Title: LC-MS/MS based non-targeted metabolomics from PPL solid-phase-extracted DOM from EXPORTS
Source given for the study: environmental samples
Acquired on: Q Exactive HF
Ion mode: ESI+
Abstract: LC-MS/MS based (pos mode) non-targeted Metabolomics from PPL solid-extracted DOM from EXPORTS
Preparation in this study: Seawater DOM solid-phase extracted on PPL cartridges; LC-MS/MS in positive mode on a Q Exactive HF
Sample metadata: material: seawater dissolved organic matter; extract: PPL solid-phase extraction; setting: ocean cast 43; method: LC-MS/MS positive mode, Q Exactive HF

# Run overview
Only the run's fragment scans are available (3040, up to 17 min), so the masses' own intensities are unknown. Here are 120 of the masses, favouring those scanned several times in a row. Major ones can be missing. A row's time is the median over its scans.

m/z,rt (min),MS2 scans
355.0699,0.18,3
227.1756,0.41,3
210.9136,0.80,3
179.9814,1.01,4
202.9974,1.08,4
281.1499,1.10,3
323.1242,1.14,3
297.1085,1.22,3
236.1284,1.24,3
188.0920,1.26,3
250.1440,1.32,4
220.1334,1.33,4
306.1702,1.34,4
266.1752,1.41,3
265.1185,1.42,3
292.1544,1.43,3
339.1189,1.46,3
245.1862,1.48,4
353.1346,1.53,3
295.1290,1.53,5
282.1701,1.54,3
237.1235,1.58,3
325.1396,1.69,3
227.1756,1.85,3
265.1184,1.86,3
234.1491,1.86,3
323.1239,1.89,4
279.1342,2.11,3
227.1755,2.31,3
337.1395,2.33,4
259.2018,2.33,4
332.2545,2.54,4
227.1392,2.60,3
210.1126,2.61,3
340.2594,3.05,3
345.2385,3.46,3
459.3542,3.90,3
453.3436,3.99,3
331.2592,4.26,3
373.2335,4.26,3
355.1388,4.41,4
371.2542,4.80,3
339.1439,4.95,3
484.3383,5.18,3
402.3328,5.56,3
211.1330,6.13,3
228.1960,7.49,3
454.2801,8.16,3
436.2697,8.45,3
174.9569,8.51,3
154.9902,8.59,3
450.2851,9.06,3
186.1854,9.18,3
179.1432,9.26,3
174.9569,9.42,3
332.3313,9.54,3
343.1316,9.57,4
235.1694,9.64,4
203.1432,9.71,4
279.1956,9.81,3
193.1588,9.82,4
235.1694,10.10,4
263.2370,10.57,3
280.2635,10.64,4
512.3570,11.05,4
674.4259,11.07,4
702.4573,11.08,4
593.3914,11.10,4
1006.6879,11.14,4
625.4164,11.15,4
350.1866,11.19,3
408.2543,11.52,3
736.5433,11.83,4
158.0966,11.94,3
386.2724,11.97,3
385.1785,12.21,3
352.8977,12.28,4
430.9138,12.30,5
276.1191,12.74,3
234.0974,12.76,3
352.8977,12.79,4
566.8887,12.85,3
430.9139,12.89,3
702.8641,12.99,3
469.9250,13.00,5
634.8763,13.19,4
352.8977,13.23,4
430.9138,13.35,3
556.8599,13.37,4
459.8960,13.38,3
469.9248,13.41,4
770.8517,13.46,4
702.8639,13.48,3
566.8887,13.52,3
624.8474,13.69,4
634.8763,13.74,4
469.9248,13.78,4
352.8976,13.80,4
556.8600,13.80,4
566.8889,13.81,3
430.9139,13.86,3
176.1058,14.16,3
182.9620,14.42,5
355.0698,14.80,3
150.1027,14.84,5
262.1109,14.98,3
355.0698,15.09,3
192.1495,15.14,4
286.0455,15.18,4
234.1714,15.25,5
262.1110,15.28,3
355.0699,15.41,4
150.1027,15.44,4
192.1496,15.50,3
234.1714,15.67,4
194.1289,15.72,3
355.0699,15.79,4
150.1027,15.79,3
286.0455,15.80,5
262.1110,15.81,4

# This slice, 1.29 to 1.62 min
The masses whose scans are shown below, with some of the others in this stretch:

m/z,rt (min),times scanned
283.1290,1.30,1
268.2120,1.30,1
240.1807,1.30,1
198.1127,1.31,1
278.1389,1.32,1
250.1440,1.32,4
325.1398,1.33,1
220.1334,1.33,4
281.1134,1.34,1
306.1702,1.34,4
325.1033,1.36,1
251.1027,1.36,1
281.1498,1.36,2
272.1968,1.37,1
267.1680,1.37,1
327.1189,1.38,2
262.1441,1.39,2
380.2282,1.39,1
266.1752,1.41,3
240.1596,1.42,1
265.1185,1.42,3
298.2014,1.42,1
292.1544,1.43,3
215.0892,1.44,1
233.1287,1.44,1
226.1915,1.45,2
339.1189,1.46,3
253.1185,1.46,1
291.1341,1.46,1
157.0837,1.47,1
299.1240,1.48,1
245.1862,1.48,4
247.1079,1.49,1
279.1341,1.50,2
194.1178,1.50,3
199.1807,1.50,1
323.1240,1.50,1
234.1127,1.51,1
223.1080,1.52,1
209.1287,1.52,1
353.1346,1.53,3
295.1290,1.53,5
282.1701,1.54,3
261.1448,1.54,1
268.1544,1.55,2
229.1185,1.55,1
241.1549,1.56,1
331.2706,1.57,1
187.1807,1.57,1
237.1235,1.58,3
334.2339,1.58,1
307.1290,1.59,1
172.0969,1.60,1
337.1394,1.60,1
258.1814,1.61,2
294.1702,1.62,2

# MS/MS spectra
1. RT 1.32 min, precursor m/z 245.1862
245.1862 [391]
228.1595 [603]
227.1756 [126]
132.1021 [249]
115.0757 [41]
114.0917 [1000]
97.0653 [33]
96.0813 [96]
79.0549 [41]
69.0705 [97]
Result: Likely N-(6-aminohexanoyl)-6-aminohexanoic acid, NCCCCCC(=O)NCCCCCC(=O)O (C12H24N2O3, [M+H]+).
Peak formulas, by exact mass:
245.1862: precursor
228.1595: C12H22NO3+ (loss of NH3)
227.1756: C12H23N2O2+ (loss of H2O)
132.1021: C6H14NO2+ (*NCCCCCC(=O)O)
115.0757: C6H11O2+ (*CCCCCC(=O)O)
114.0917: C6H12NO+ (*C(=O)CCCCCN)
96.0813: C6H10N+
79.0549: C6H7+
69.0705: C5H9+
Structure candidates for C12H24N2O3 [M+H]+, most likely first:
N-(6-aminohexanoyl)-6-aminohexanoic acid, NCCCCCC(=O)NCCCCCC(=O)O (74%)
something else (26%)

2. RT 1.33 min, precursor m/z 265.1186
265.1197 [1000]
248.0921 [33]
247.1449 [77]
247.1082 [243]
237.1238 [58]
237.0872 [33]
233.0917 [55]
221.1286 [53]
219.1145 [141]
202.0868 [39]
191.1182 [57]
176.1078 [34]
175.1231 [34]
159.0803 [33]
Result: Ion formula C13H17N2O4+; adduct and structure open.
Peak formulas, by exact mass:
265.1197: precursor
248.0921: C13H14NO4+ (loss of NH3)
247.1082: C13H15N2O3+ (loss of H2O)
237.1238: C12H17N2O3+ (loss of CO)
237.0872: C11H13N2O4+ (loss of C2H4)
221.1286: C12H17N2O2+ (loss of CO2)
219.1145: C12H15N2O2+ (loss of CH2O2)
202.0868: C12H12NO2+ (loss of CH5NO2)
191.1182: C11H15N2O+ (loss of C2H2O3)
176.1078: C11H14NO+ (loss of C2H3NO3)
175.1231: C11H15N2+ (loss of C2H2O4)
159.0803: C11H11O+

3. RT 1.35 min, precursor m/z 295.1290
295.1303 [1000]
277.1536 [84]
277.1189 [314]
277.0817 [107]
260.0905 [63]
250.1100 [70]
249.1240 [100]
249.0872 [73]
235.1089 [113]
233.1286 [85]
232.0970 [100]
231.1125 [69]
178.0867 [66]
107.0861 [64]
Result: Ion formula C14H19N2O5+; adduct and structure open.
Peak formulas, by exact mass:
295.1303: precursor
277.1189: C14H17N2O4+ (loss of H2O)
249.1240: C13H17N2O3+ (loss of CH2O2)
249.0872: C12H13N2O4+ (loss of C2H6O)
235.1089: C12H15N2O3+ (loss of C2H4O2)
233.1286: C13H17N2O2+ (loss of CH2O3)
232.0970: C13H14NO3+ (loss of CH5NO2)
178.0867: C10H12NO2+
107.0861: C8H11+
Structure candidates for C14H18N2O5 [M+H]+, most likely first:
NC(=O)CCC(NC(Cc1ccccc1)C(=O)O)C(=O)O (45%)
Aspartame, COC(=O)C(Cc1ccccc1)NC(=O)C(N)CC(=O)O (24%)
something else (31%)

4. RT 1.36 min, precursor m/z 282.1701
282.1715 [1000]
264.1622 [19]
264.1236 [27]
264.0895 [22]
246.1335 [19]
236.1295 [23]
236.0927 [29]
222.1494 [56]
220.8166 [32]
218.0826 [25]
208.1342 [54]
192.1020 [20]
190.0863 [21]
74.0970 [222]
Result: Ion formula C15H24NO4+; adduct and structure open.
Peak formulas, by exact mass:
282.1715: precursor
236.1295: C13H18NO3+ (loss of C2H6O)
222.1494: C13H20NO2+ (loss of C2H4O2)
208.1342: C12H18NO2+ (loss of C3H6O2)
192.1020: C11H14NO2+ (loss of C4H10O2)
74.0970: C4H12N+

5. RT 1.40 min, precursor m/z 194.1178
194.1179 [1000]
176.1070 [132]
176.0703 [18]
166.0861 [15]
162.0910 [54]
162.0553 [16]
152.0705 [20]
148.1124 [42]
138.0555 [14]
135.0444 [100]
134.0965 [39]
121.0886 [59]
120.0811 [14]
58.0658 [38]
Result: Ion formula C11H16NO2+; adduct and structure open.
Peak formulas, by exact mass:
194.1179: precursor
176.1070: C11H14NO+ (loss of H2O)
166.0861: C9H12NO2+ (loss of C2H4)
162.0910: C10H12NO+ (loss of CH4O)
152.0705: C8H10NO2+ (loss of C3H6)
148.1124: C10H14N+ (loss of CH2O2)
138.0555: C7H8NO2+ (loss of C4H8)
135.0444: C8H7O2+ (loss of C3H9N)
134.0965: C9H12N+ (loss of C2H4O2)
121.0886: C8H11N+•
120.0811: C8H10N+ (loss of C3H6O2)
58.0658: C3H8N+

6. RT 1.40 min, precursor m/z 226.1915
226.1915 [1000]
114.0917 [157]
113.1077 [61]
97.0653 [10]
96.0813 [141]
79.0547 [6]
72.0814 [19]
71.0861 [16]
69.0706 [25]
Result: Ion C12H24N3O+, likely [M+H]+ of C12H23N3O; structure open.
Peak formulas, by exact mass:
226.1915: precursor
114.0917: C6H12NO+
113.1077: C6H13N2+
97.0653: C6H9O+
96.0813: C6H10N+
72.0814: C4H10N+
71.0861: C5H11+
69.0706: C5H9+

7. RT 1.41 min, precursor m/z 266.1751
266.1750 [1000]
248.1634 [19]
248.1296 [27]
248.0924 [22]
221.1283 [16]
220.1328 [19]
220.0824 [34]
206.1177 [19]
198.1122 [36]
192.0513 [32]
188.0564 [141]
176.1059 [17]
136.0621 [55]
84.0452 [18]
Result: Ion formula C15H24NO3+; adduct and structure open. This scan alone may not settle the call.

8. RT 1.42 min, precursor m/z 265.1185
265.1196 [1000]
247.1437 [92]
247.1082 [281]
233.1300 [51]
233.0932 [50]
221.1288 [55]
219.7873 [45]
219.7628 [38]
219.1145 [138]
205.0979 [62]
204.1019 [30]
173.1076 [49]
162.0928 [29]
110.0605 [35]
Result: Ion formula C13H17N2O4+; adduct and structure open.
Peak formulas, by exact mass:
265.1196: precursor
247.1082: C13H15N2O3+ (loss of H2O)
233.0932: C12H13N2O3+ (loss of CH4O)
221.1288: C12H17N2O2+ (loss of CO2)
219.1145: C12H15N2O2+ (loss of CH2O2)
205.0979: C11H13N2O2+ (loss of C2H4O2)
204.1019: C12H14NO2+ (loss of CH3NO2)
173.1076: C11H13N2+ (loss of C2H4O4)
162.0928: C10H12NO+
110.0605: C6H8NO+

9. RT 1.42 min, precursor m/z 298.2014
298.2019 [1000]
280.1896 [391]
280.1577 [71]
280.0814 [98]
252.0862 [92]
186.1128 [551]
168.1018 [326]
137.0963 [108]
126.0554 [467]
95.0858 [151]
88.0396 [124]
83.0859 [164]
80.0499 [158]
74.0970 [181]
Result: Ion formula C16H28NO4+; adduct and structure open.
Peak formulas, by exact mass:
298.2019: precursor
186.1128: C9H16NO3+
168.1018: C9H14NO2+
137.0963: C9H13O+
126.0554: C6H8NO2+
95.0858: C7H11+
88.0396: C3H6NO2+
83.0859: C6H11+
80.0499: C5H6N+
74.0970: C4H12N+

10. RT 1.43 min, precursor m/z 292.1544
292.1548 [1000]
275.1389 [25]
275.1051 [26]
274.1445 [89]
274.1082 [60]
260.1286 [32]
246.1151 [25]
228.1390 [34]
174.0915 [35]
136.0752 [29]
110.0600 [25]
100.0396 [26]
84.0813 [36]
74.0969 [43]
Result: Tentative composition C16H22NO4+.
Peak formulas, by exact mass:
292.1548: precursor
274.1445: C16H20NO3+ (loss of H2O)
260.1286: C15H18NO3+ (loss of CH4O)
228.1390: C15H18NO+ (loss of CH2O2 + H2O)
174.0915: C11H12NO+
136.0752: C8H10NO+
110.0600: C6H8NO+
100.0396: C4H6NO2+
84.0813: C5H10N+
74.0969: C4H12N+

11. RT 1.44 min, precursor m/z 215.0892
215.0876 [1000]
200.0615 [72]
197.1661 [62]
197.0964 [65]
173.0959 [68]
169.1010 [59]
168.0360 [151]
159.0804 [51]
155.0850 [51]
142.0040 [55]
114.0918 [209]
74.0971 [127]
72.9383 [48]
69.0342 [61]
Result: Formula: undetermined. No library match.

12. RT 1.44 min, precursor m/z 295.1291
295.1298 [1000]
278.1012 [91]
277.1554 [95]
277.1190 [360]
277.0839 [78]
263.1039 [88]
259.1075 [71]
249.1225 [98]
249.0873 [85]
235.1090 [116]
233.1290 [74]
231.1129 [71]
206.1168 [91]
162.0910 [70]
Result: Ion formula C14H19N2O5+; adduct and structure open.
Peak formulas, by exact mass:
295.1298: precursor
277.1190: C14H17N2O4+ (loss of H2O)
263.1039: C13H15N2O4+ (loss of CH4O)
249.0873: C12H13N2O4+ (loss of C2H6O)
235.1090: C12H15N2O3+ (loss of C2H4O2)
233.1290: C13H17N2O2+ (loss of CH2O3)
231.1129: C13H15N2O2+ (loss of CH2O2 + H2O)
162.0910: C10H12NO+

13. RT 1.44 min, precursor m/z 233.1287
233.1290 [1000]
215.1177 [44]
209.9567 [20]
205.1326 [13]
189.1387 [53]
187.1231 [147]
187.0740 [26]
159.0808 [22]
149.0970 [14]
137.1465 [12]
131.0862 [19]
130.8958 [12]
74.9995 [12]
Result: Ion C13H17N2O2+, likely [M+H]+ of C13H16N2O2; structure open.
Peak formulas, by exact mass:
233.1290: precursor
189.1387: C12H17N2+ (loss of CO2)
187.1231: C12H15N2+ (loss of CH2O2)
159.0808: C11H11O+ (loss of C2H6N2O)
149.0970: C10H13O+ (loss of C3H4N2O)
131.0862: C10H11+

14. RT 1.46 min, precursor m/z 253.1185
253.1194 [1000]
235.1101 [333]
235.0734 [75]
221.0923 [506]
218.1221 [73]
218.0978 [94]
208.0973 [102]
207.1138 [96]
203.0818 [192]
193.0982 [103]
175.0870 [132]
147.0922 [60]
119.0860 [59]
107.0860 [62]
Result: Ion C12H17N2O4+, likely [M+H]+ of C12H16N2O4; structure open.
Peak formulas, by exact mass:
253.1194: precursor
221.0923: C11H13N2O3+ (loss of CH4O)
208.0973: C11H14NO3+ (loss of CH3NO)
207.1138: C11H15N2O2+ (loss of CH2O2)
203.0818: C11H11N2O2+
193.0982: C10H13N2O2+ (loss of C2H4O2)
175.0870: C10H11N2O+ (loss of C2H6O3)
147.0922: C9H11N2+
119.0860: C9H11+
107.0860: C8H11+

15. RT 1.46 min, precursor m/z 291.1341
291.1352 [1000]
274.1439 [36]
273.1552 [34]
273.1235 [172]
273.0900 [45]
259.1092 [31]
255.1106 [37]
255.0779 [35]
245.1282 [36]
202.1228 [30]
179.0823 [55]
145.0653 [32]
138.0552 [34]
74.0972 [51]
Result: Ion formula C15H19N2O4+; adduct and structure open.
Peak formulas, by exact mass:
291.1352: precursor
273.1235: C15H17N2O3+ (loss of H2O)
259.1092: C14H15N2O3+ (loss of CH4O)
202.1228: C13H16NO+ (loss of C2H3NO3)
179.0823: C9H11N2O2+
145.0653: C10H9O+
138.0552: C7H8NO2+
74.0972: C4H12N+

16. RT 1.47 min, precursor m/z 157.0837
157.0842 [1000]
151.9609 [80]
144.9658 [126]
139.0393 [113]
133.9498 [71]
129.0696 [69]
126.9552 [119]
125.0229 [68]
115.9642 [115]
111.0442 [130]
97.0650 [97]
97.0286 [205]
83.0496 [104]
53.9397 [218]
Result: Small ions: 111.0442 C6H7O2+, 97.0286 C5H5O2+, 83.0496 C5H7O+. Formula: undetermined. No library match.

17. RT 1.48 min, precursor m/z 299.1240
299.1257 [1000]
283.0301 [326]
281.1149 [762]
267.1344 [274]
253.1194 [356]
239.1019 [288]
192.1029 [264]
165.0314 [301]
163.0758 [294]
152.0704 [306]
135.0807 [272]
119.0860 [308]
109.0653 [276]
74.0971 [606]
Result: Ion C13H19N2O6+, likely [M+H]+ of C13H18N2O6; structure open.
Peak formulas, by exact mass:
299.1257: precursor
281.1149: C13H17N2O5+ (loss of H2O)
253.1194: C12H17N2O4+ (loss of CH2O2)
192.1029: C11H14NO2+
163.0758: C10H11O2+
152.0704: C8H10NO2+
135.0807: C9H11O+
119.0860: C9H11+
109.0653: C7H9O+
74.0971: C4H12N+

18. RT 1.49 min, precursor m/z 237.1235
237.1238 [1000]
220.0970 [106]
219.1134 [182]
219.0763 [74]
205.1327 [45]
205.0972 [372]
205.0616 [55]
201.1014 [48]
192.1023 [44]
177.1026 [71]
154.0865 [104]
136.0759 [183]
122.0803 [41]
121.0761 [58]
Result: Ion formula C12H17N2O3+; adduct and structure open.
Peak formulas, by exact mass:
237.1238: precursor
220.0970: C12H14NO3+ (loss of NH3)
219.1134: C12H15N2O2+ (loss of H2O)
205.0972: C11H13N2O2+ (loss of CH4O)
192.1023: C11H14NO2+ (loss of CH3NO)
177.1026: C10H13N2O+ (loss of C2H4O2)
154.0865: C8H12NO2+ (loss of C4H5NO)
136.0759: C8H10NO+
121.0761: C7H9N2+

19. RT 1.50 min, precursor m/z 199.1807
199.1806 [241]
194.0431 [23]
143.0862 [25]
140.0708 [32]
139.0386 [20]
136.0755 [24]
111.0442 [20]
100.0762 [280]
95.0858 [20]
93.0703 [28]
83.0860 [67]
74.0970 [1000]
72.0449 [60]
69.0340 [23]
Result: Ion C11H23N2O+, likely [M+H]+ of C11H22N2O; structure open.
Peak formulas, by exact mass:
199.1806: precursor
100.0762: C5H10NO+ (loss of C6H13N)
83.0860: C6H11+
74.0970: C4H12N+
72.0449: C3H6NO+
Structure candidates for C11H22N2O [M+H]+, most likely first:
3-cyclohexyl-1,1-diethylurea, CCN(CC)C(=O)NC1CCCCC1 (20%)
something else (80%)

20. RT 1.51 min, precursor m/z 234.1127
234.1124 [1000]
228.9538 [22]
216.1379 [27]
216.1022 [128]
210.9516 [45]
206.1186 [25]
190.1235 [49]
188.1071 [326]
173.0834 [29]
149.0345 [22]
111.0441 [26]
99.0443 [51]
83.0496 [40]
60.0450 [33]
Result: Ion formula C13H16NO3+; adduct and structure open.
Peak formulas, by exact mass:
234.1124: precursor
216.1022: C13H14NO2+ (loss of H2O)
206.1186: C12H16NO2+ (loss of CO)
190.1235: C12H16NO+ (loss of CO2)
188.1071: C12H14NO+ (loss of CH2O2)
111.0441: C6H7O2+
99.0443: C5H7O2+
83.0496: C5H7O+
60.0450: C2H6NO+

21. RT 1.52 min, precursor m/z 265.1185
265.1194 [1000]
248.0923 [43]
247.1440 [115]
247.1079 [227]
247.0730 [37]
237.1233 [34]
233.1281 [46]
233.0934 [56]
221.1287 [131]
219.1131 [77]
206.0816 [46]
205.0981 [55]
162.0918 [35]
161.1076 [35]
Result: Ion formula C13H17N2O4+; adduct and structure open.
Peak formulas, by exact mass:
265.1194: precursor
248.0923: C13H14NO4+ (loss of NH3)
247.1079: C13H15N2O3+ (loss of H2O)
237.1233: C12H17N2O3+ (loss of CO)
233.0934: C12H13N2O3+ (loss of CH4O)
221.1287: C12H17N2O2+ (loss of CO2)
219.1131: C12H15N2O2+ (loss of CH2O2)
206.0816: C11H12NO3+ (loss of C2H5NO)
205.0981: C11H13N2O2+ (loss of C2H4O2)
162.0918: C10H12NO+
161.1076: C10H13N2+

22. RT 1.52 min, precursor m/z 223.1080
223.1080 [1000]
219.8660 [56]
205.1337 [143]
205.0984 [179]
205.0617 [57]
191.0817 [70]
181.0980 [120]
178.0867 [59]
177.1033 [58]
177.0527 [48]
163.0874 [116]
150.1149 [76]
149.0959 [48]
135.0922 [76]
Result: Ion formula C11H15N2O3+; adduct and structure open.
Peak formulas, by exact mass:
223.1080: precursor
205.0984: C11H13N2O2+ (loss of H2O)
191.0817: C10H11N2O2+ (loss of CH4O)
181.0980: C9H13N2O2+ (loss of C2H2O)
178.0867: C10H12NO2+ (loss of CH3NO)
177.1033: C10H13N2O+ (loss of CH2O2)
163.0874: C9H11N2O+ (loss of C2H4O2)
150.1149: C9H14N2+•
149.0959: C10H13O+ (loss of CH2N2O2)
135.0922: C8H11N2+ (loss of C3H4O3)
Structure candidates for C11H14N2O3 [M+H]+, most likely first:
5-(cyclopenten-1-yl)-5-ethyl-1,3-diazinane-2,4,6-trione, CCC1(C2=CCCC2)C(=O)NC(=O)NC1=O (14%)
CC12CCC(C(=O)C=[N+]=[N-])(OC1=O)C2(C)C (4%)
something else (82%)

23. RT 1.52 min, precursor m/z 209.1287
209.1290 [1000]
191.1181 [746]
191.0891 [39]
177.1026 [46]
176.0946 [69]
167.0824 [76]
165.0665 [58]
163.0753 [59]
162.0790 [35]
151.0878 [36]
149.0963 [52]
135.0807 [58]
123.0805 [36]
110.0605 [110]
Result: Ion formula C11H17N2O2+; adduct and structure open.
Peak formulas, by exact mass:
209.1290: precursor
191.1181: C11H15N2O+ (loss of H2O)
177.1026: C10H13N2O+ (loss of CH4O)
167.0824: C8H11N2O2+ (loss of C3H6)
165.0665: C8H9N2O2+ (loss of C3H8)
163.0753: C10H11O2+ (loss of CH6N2)
151.0878: C8H11N2O+ (loss of C3H6O)
149.0963: C10H13O+ (loss of CH4N2O)
135.0807: C9H11O+ (loss of C2H6N2O)
123.0805: C8H11O+ (loss of C3H6N2O)
110.0605: C6H8NO+ (loss of C5H9NO)

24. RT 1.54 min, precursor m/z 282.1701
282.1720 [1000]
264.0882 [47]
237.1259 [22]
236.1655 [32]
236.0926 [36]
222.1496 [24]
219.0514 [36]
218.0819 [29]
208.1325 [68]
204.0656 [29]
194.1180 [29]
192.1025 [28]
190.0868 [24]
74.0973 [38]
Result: Ion C15H24NO4+, likely [M+H]+ of C15H23NO4; structure open.

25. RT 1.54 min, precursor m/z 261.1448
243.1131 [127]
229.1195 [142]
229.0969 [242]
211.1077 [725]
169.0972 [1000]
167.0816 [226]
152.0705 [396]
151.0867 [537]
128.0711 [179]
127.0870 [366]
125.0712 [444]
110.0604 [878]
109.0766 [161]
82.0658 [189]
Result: Ion C11H21N2O5+, likely [M+H]+ of C11H20N2O5; structure open. Class: Organooxygen compounds.
Peak formulas, by exact mass:
229.1195: C10H17N2O4+ (loss of CH4O)
211.1077: C10H15N2O3+
169.0972: C8H13N2O2+ (loss of C3H8O3)
167.0816: C8H11N2O2+
152.0705: C8H10NO2+
151.0867: C8H11N2O+
128.0711: C6H10NO2+
127.0870: C6H11N2O+
125.0712: C6H9N2O+
110.0604: C6H8NO+
109.0766: C6H9N2+
82.0658: C5H8N+

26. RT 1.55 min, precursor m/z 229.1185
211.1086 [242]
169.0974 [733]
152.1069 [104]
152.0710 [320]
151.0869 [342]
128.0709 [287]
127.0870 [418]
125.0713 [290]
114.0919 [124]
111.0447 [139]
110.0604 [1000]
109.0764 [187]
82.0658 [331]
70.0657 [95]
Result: Ion formula C10H17N2O4+; adduct and structure open.
Peak formulas, by exact mass:
211.1086: C10H15N2O3+ (loss of H2O)
169.0974: C8H13N2O2+ (loss of C2H4O2)
152.1069: C9H14NO+ (loss of CH3NO3)
152.0710: C8H10NO2+ (loss of C2H7NO2)
151.0869: C8H11N2O+ (loss of C2H6O3)
128.0709: C6H10NO2+
127.0870: C6H11N2O+
125.0713: C6H9N2O+
114.0919: C6H12NO+
111.0447: C6H7O2+
110.0604: C6H8NO+
109.0764: C6H9N2+
82.0658: C5H8N+
70.0657: C4H8N+

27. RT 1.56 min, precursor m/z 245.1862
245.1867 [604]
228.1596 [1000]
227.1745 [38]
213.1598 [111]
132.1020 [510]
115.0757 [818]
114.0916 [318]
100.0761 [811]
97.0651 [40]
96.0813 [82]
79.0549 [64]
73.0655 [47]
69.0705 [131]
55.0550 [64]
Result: Ion C12H25N2O3+, likely [M+H]+ of C12H24N2O3; structure open. Class: Fatty Acyls.
Peak formulas, by exact mass:
245.1867: precursor
228.1596: C12H22NO3+ (loss of NH3)
213.1598: C11H21N2O2+ (loss of CH4O)
132.1020: C6H14NO2+
115.0757: C6H11O2+
114.0916: C6H12NO+
100.0761: C5H10NO+
96.0813: C6H10N+
79.0549: C6H7+
73.0655: C4H9O+
69.0705: C5H9+
55.0550: C4H7+
Structure candidates for C12H24N2O3 [M+H]+, most likely first:
N-(6-aminohexanoyl)-6-aminohexanoic acid, NCCCCCC(=O)NCCCCCC(=O)O (43%)
something else (57%)

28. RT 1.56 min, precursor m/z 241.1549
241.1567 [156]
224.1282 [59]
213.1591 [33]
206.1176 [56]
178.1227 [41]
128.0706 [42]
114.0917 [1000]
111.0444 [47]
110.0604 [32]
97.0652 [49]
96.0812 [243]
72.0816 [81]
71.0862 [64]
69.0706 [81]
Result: Ion formula C12H21N2O3+; adduct and structure open.
Peak formulas, by exact mass:
241.1567: precursor
224.1282: C12H18NO3+ (loss of NH3)
206.1176: C12H16NO2+ (loss of H2O + NH3)
178.1227: C11H16NO+ (loss of CH5NO2)
128.0706: C6H10NO2+
114.0917: C6H12NO+
111.0444: C6H7O2+
97.0652: C6H9O+
96.0812: C6H10N+
72.0816: C4H10N+
71.0862: C5H11+
69.0706: C5H9+

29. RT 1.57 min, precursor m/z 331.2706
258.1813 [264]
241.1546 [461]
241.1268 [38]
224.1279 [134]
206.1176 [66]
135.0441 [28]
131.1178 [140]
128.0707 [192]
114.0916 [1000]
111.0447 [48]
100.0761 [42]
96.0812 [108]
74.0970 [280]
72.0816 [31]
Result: Tentative composition C16H35N4O3+. Another ion of the same compound would help confirm this.
Peak formulas, by exact mass:
258.1813: C12H24N3O3+ (loss of C4H11N)
131.1178: C6H15N2O+
128.0707: C6H10NO2+
114.0916: C6H12NO+
111.0447: C6H7O2+
100.0761: C5H10NO+
96.0812: C6H10N+
74.0970: C4H12N+

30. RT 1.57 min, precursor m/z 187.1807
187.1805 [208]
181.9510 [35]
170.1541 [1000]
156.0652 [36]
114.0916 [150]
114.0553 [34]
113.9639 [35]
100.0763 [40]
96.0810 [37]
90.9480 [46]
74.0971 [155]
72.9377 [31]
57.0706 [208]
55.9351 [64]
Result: Ion C10H23N2O+, likely [M+H]+ of C10H22N2O; structure open.
Peak formulas, by exact mass:
187.1805: precursor
170.1541: C10H20NO+ (loss of NH3)
114.0916: C6H12NO+ (loss of C4H11N)
100.0763: C5H10NO+ (loss of C5H13N)
74.0971: C4H12N+
57.0706: C4H9+

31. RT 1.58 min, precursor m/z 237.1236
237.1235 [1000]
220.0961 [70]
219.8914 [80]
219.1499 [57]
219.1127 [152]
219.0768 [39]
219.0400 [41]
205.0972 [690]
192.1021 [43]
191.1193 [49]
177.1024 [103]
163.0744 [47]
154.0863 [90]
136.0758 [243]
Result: Ion formula C12H17N2O3+; adduct and structure open.
Peak formulas, by exact mass:
237.1235: precursor
219.1127: C12H15N2O2+ (loss of H2O)
205.0972: C11H13N2O2+ (loss of CH4O)
192.1021: C11H14NO2+ (loss of CH3NO)
191.1193: C11H15N2O+ (loss of CH2O2)
177.1024: C10H13N2O+ (loss of C2H4O2)
154.0863: C8H12NO2+ (loss of C4H5NO)
136.0758: C8H10NO+

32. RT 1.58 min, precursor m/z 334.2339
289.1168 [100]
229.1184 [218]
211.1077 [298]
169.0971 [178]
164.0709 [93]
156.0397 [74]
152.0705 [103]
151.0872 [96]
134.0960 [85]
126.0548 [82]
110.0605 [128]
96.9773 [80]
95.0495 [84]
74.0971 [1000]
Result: Small ions: 110.0605 C6H8NO+, 95.0495 C6H7O+, 74.0971 C4H12N+. Formula candidates: C15H32N3O5+ 0.18. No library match.

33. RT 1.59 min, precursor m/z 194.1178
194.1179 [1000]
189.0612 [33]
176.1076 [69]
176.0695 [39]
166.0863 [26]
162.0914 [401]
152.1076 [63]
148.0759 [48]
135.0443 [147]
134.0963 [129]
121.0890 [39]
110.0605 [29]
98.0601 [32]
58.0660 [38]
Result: Ion formula C11H16NO2+; adduct and structure open.
Peak formulas, by exact mass:
194.1179: precursor
176.1076: C11H14NO+ (loss of H2O)
166.0863: C9H12NO2+ (loss of C2H4)
162.0914: C10H12NO+ (loss of CH4O)
152.1076: C9H14NO+ (loss of C2H2O)
148.0759: C9H10NO+ (loss of C2H6O)
135.0443: C8H7O2+ (loss of C3H9N)
134.0963: C9H12N+ (loss of C2H4O2)
110.0605: C6H8NO+ (loss of C5H8O)
98.0601: C5H8NO+ (loss of C6H8O)
58.0660: C3H8N+

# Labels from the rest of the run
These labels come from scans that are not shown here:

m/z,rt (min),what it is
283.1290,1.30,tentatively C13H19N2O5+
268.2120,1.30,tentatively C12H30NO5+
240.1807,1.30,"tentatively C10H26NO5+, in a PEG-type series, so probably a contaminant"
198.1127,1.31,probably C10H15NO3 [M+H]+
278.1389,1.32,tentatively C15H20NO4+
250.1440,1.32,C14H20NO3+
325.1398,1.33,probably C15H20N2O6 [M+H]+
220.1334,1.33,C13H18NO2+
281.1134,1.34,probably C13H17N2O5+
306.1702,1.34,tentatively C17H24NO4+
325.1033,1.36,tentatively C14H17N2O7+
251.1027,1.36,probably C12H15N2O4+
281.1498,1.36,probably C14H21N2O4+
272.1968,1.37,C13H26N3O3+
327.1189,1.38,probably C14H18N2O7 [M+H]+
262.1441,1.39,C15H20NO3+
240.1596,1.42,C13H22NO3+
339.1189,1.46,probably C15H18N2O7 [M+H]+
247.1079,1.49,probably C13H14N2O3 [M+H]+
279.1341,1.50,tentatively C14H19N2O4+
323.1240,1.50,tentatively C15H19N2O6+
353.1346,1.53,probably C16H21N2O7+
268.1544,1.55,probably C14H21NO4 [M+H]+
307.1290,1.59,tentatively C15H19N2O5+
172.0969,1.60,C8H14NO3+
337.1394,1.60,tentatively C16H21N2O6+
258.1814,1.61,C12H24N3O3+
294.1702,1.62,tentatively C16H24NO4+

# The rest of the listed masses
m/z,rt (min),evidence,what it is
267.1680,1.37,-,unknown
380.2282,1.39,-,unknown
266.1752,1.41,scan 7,probably C15H24NO3+
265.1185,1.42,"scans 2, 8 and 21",C13H17N2O4+
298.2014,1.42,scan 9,C16H28NO4+
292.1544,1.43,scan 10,tentatively C16H22NO4+
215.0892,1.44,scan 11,unknown
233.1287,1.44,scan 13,probably C13H16N2O2 [M+H]+
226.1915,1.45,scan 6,probably C12H23N3O [M+H]+
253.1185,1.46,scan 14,probably C12H16N2O4 [M+H]+
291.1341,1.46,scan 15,C15H19N2O4+
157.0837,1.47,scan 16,unknown
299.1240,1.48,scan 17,probably C13H18N2O6 [M+H]+
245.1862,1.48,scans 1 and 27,"likely N-(6-aminohexanoyl)-6-aminohexanoic acid, C12H24N2O3 [M+H]+, usually a lab contaminant"
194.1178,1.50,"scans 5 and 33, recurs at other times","C11H16NO2+ (perhaps background, or a peak's tail)"
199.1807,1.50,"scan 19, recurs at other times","probably C11H22N2O [M+H]+ (perhaps background, or a peak's tail)"
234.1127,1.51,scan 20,C13H16NO3+
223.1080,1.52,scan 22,C11H15N2O3+
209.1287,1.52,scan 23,C11H17N2O2+
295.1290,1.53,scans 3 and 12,C14H19N2O5+
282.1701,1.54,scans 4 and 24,probably C15H23NO4 [M+H]+
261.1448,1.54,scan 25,probably C11H20N2O5 [M+H]+
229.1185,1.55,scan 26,C10H17N2O4+
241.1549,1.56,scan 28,C12H21N2O3+
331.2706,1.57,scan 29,tentatively C16H35N4O3+
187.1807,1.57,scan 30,probably C10H22N2O [M+H]+
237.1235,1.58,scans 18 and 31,C12H17N2O3+
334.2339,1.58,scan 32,unknown